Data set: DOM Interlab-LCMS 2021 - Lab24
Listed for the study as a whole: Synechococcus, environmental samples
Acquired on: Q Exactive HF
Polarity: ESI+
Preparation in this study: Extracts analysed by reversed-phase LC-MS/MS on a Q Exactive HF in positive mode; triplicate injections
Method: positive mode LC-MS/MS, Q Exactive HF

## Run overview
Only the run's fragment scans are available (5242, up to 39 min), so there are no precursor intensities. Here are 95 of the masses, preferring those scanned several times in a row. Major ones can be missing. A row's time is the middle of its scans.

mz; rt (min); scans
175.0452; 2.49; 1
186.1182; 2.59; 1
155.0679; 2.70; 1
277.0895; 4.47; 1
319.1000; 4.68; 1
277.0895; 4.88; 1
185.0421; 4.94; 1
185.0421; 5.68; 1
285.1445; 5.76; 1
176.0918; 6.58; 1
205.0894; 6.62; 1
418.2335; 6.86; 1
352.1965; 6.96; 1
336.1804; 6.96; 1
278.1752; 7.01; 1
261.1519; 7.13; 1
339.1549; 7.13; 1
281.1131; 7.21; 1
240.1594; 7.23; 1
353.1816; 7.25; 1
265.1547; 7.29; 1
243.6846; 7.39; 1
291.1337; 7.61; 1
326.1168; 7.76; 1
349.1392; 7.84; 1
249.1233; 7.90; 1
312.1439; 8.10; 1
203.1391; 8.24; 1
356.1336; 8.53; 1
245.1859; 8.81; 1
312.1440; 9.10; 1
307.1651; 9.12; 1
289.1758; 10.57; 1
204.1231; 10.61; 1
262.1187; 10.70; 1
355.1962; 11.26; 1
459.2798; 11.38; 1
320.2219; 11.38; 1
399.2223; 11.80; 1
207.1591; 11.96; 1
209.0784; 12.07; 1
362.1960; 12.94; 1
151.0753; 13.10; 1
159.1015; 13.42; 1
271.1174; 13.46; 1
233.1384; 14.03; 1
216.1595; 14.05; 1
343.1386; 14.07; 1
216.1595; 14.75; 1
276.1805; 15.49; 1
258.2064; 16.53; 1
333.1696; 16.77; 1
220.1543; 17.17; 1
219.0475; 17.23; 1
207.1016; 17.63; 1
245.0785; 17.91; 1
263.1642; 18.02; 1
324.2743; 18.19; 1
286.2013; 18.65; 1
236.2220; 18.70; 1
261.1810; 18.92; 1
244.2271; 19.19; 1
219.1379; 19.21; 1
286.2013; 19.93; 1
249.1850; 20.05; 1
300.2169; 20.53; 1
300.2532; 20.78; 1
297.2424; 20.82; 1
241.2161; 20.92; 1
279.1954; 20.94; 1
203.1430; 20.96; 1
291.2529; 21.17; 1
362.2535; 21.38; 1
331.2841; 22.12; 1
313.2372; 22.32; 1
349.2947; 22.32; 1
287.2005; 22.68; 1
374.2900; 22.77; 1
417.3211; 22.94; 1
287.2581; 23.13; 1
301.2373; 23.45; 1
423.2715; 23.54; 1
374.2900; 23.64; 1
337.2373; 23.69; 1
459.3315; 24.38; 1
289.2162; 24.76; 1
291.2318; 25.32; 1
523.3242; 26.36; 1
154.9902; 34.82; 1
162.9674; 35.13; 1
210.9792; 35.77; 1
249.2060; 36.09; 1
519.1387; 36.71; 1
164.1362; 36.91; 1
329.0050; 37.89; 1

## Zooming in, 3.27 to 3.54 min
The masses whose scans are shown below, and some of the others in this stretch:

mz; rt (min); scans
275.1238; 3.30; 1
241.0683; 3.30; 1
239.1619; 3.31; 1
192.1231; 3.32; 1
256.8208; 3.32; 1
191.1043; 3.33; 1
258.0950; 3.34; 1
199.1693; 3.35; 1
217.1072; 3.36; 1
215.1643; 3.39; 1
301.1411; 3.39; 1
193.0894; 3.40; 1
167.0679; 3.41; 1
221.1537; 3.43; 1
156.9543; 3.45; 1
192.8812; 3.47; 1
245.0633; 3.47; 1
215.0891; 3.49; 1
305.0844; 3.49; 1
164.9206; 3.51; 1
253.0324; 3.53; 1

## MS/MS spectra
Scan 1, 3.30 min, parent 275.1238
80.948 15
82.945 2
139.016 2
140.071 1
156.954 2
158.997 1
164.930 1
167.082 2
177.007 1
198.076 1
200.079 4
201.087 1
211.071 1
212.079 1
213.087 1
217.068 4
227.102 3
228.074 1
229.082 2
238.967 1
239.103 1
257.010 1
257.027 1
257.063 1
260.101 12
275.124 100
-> C11H19N2O6+; most likely C11H18N2O6 as [M+H]+. No structure assigned.

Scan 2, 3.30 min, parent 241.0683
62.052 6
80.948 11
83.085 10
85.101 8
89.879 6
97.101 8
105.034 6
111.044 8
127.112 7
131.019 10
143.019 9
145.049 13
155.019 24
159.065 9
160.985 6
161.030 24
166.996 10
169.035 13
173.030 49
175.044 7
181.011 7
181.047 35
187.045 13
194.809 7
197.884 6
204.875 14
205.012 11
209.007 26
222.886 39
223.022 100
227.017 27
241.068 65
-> The ion is C9H14NaO6+.

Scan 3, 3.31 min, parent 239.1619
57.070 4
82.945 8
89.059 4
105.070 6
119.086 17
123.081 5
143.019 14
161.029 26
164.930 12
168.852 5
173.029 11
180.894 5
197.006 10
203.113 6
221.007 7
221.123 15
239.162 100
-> Ion formula probably C12H24NaO3+. Another ion of the same compound would help confirm this.

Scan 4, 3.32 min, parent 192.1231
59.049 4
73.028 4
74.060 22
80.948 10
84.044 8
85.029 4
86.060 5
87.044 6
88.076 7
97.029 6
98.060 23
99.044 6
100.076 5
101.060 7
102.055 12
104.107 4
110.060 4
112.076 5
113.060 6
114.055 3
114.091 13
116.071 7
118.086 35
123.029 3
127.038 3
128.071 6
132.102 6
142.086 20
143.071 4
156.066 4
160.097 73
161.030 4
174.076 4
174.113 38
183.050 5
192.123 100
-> C8H18NO4+; most likely C8H17NO4 as [M+H]+. No structure assigned.
Fragment ions:
59.049: C3H7O+
73.028: C3H5O2+
74.060: C3H8NO+
84.044: C4H6NO+
85.029: C4H5O2+
86.060: C4H8NO+
87.044: C4H7O2+
88.076: C4H10NO+
97.029: C5H5O2+
98.060: C5H8NO+
99.044: C5H7O2+
100.076: C5H10NO+ loss of C3H8O3
101.060: C5H9O2+ loss of C3H9NO2
102.055: C4H8NO2+ loss of C4H10O2
104.107: C5H14NO+ loss of C3H4O3
110.060: C6H8NO+
112.076: C6H10NO+
113.060: C6H9O2+
114.055: C5H8NO2+
114.091: C6H12NO+ loss of C2H6O3
116.071: C5H10NO2+ loss of C3H8O2
118.086: C5H12NO2+ loss of C3H6O2
128.071: C6H10NO2+
132.102: C6H14NO2+ loss of C2H4O2
142.086: C7H12NO2+
143.071: C7H11O3+
160.097: C7H14NO3+ loss of CH4O
174.113: C8H16NO3+ loss of H2O
192.123: C8H18NO4+ (precursor)

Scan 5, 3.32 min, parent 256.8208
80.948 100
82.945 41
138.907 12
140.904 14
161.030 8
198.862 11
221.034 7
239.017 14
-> Reads as inorganic or metal-containing ion.

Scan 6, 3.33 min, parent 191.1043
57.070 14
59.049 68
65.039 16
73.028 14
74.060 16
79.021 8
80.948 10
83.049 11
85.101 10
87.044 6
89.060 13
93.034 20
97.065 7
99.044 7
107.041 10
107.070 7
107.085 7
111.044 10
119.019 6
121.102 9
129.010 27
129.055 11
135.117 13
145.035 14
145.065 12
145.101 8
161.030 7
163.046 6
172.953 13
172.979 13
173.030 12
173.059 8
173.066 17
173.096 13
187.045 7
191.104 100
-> Ion formula probably C10H16NaO2+.
Fragment ions:
57.070: C4H9+
59.049: C3H7O+
65.039: C5H5+
73.028: C3H5O2+
83.049: C5H7O+
85.101: C6H13+
87.044: C4H7O2+
93.034: C6H5O+
97.065: C6H9O+ loss of C4H7NaO
99.044: C5H7O2+ loss of C5H9Na
107.085: C8H11+ loss of C2H5NaO2
111.044: C6H7O2+ loss of C4H9Na
121.102: C9H13+ loss of CH3NaO2
191.104: C10H16NaO2+ (precursor)

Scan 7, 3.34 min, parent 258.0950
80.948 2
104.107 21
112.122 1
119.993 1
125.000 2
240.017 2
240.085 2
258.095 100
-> The ion is C9H17NNaO6+. Another ion of the same compound would help confirm this.
Fragment ions:
104.107: C5H14NO+
119.993: C2H2NO5+
240.085: C9H15NNaO5+ loss of H2O
258.095: C9H17NNaO6+ (precursor)

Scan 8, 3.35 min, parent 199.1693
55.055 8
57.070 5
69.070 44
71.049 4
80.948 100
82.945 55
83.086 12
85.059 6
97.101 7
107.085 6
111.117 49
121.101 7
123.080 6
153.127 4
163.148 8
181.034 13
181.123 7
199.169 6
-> The ion is C12H23O2+.

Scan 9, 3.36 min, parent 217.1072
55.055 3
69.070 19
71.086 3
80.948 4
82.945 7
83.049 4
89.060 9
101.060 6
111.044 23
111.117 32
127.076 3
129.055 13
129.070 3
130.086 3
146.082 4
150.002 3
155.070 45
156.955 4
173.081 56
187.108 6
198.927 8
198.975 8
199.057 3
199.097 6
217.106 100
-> C10H17O5+; most likely C10H16O5 as [M+H]+. No structure assigned.
Fragment ions:
55.055: C4H7+
69.070: C5H9+
71.086: C5H11+
83.049: C5H7O+
89.060: C4H9O2+
101.060: C5H9O2+
111.044: C6H7O2+
111.117: C8H15+
127.076: C7H11O2+ loss of C3H6O3
129.055: C6H9O3+ loss of C4H8O2
155.070: C8H11O3+ loss of C2H6O2
173.081: C8H13O4+ loss of C2H4O
199.097: C10H15O4+ loss of H2O
217.106: C10H17O5+ (precursor)
Ranked candidates:
Lactone G (AA-DEG), O=C1CCCCC(=O)OCCOCCO1 as [M+H]+ 0.49
bis(2-hydroxyethyl) hexanedioate, O=C(CCCCC(=O)OCCO)OCCO as [M+H-H2O]+ 0.08
none of these 0.43

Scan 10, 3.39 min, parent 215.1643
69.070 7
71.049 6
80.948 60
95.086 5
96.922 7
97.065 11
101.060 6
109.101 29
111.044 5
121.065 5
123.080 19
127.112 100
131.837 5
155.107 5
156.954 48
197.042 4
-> Ion formula probably C12H23O3+.
Fragment ions:
69.070: C5H9+
71.049: C4H7O+
95.086: C7H11+
97.065: C6H9O+
101.060: C5H9O2+
109.101: C8H13+
111.044: C6H7O2+
127.112: C8H15O+ loss of C4H8O2
155.107: C9H15O2+ loss of C3H8O

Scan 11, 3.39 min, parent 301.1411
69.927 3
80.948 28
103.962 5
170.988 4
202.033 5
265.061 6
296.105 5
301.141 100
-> Ion formula probably C16H22NaO4+.

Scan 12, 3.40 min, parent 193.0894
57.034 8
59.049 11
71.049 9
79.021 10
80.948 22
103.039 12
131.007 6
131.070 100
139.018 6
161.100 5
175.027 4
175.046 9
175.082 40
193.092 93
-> Small ions: 131.070 C6H11O3+, 103.039 C4H7O3+, 71.049 C4H7O+, 59.049 C3H7O+, 57.034 C3H5O+.

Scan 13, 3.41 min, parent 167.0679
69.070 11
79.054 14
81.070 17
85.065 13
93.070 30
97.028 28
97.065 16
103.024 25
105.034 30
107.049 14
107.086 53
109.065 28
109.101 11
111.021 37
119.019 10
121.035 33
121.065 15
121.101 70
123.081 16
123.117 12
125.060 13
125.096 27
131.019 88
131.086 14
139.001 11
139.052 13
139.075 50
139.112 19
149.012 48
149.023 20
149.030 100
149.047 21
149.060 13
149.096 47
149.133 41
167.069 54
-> Small ions: 125.060 C7H9O2+, 97.065 C6H9O+, 97.028 C5H5O2+, 85.065 C5H9O+, 81.070 C6H9+, 69.070 C5H9+.

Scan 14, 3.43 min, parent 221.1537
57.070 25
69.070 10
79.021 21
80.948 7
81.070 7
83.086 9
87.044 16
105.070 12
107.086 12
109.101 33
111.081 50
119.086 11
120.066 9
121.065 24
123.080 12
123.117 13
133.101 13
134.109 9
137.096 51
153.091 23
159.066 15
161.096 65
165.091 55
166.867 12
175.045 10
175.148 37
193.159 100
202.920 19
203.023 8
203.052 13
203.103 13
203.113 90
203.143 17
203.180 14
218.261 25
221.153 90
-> The ion is C14H21O2+.
Fragment ions:
57.070: C4H9+
69.070: C5H9+
81.070: C6H9+
83.086: C6H11+
87.044: C4H7O2+
105.070: C8H9+
107.086: C8H11+
109.101: C8H13+
111.081: C7H11O+
119.086: C9H11+
121.065: C8H9O+
123.080: C8H11O+ loss of C6H10O
123.117: C9H15+ loss of C5H6O2
133.101: C10H13+ loss of C4H8O2
137.096: C9H13O+ loss of C5H8O
153.091: C9H13O2+ loss of C5H8
161.096: C11H13O+ loss of C3H8O
165.091: C10H13O2+ loss of C4H8
175.148: C13H19+ loss of CH2O2
193.159: C13H21O+ loss of CO
203.143: C14H19O+ loss of H2O
221.153: C14H21O2+ (precursor)

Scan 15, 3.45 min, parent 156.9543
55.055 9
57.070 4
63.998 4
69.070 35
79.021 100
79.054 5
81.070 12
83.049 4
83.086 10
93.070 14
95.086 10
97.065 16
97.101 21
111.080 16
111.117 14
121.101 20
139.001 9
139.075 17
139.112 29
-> Unknown.

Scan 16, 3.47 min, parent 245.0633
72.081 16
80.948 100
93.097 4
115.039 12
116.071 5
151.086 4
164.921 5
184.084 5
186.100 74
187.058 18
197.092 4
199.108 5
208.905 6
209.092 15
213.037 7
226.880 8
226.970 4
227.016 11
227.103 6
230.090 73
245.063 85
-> Small ions: 115.039 C5H7O3+.

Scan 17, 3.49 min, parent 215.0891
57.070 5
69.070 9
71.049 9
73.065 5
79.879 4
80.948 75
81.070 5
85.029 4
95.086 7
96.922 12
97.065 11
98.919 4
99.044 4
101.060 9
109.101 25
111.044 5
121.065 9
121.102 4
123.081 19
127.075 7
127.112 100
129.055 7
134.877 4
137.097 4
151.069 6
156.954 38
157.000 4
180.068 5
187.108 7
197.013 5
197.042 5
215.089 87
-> Ion formula probably C8H16NaO5+. This spectrum alone may not be enough to confirm it.
Fragment ions:
57.070: C4H9+
69.070: C5H9+
71.049: C4H7O+
73.065: C4H9O+
81.070: C6H9+
85.029: C4H5O2+
95.086: C7H11+
97.065: C6H9O+
99.044: C5H7O2+
101.060: C5H9O2+
111.044: C6H7O2+
121.065: C8H9O+
123.081: C8H11O+
127.075: C7H11O2+
129.055: C6H9O3+
215.089: C8H16NaO5+ (precursor)

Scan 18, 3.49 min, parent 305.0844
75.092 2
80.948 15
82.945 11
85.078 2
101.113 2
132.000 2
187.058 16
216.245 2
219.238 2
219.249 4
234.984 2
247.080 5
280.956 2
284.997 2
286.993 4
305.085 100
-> C10H18NaO9+; most likely C10H18O9 as [M+Na]+. No structure assigned.

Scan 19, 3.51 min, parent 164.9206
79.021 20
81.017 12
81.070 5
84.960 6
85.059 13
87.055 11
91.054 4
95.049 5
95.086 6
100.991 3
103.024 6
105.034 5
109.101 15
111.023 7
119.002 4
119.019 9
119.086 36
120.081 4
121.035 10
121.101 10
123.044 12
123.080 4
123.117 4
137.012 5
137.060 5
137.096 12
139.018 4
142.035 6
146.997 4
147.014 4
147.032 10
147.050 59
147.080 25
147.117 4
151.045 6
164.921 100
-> Unknown.

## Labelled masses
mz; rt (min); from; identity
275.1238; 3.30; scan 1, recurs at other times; probably C11H18N2O6 [M+H]+ (perhaps background, or a peak's tail)
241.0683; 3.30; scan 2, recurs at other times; probably C9H14NaO6+ (perhaps background, or a peak's tail)
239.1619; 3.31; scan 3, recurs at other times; tentatively C12H24NaO3+ (perhaps background, or a peak's tail)
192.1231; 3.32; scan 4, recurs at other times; probably C8H17NO4 [M+H]+ (perhaps background, or a peak's tail)
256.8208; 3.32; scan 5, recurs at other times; probably an inorganic or metal-containing ion (perhaps background, or a peak's tail)
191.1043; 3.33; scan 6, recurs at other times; tentatively C10H16NaO2+ (perhaps background, or a peak's tail)
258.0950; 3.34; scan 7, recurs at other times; probably C9H17NNaO6+ (perhaps background, or a peak's tail)
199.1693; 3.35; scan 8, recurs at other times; probably C12H23O2+ (perhaps background, or a peak's tail)
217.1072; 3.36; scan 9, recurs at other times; probably C10H16O5 [M+H]+ (perhaps background, or a peak's tail)
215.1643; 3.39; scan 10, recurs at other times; tentatively C12H23O3+ (perhaps background, or a peak's tail)
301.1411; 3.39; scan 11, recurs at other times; tentatively C16H22NaO4+ (perhaps background, or a peak's tail)
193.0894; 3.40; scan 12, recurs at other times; unassigned (perhaps background, or a peak's tail)
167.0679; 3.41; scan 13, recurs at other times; unassigned (perhaps background, or a peak's tail)
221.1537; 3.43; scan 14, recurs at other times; C14H21O2+ (perhaps background, or a peak's tail)
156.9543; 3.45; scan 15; unassigned
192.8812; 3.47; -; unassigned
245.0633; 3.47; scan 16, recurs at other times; unassigned (perhaps background, or a peak's tail)
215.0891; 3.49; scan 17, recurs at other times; tentatively C8H16NaO5+ (perhaps background, or a peak's tail)
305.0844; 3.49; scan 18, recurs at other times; probably C10H18O9 [M+Na]+ (perhaps background, or a peak's tail)
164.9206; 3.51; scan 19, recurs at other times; unassigned (perhaps background, or a peak's tail)
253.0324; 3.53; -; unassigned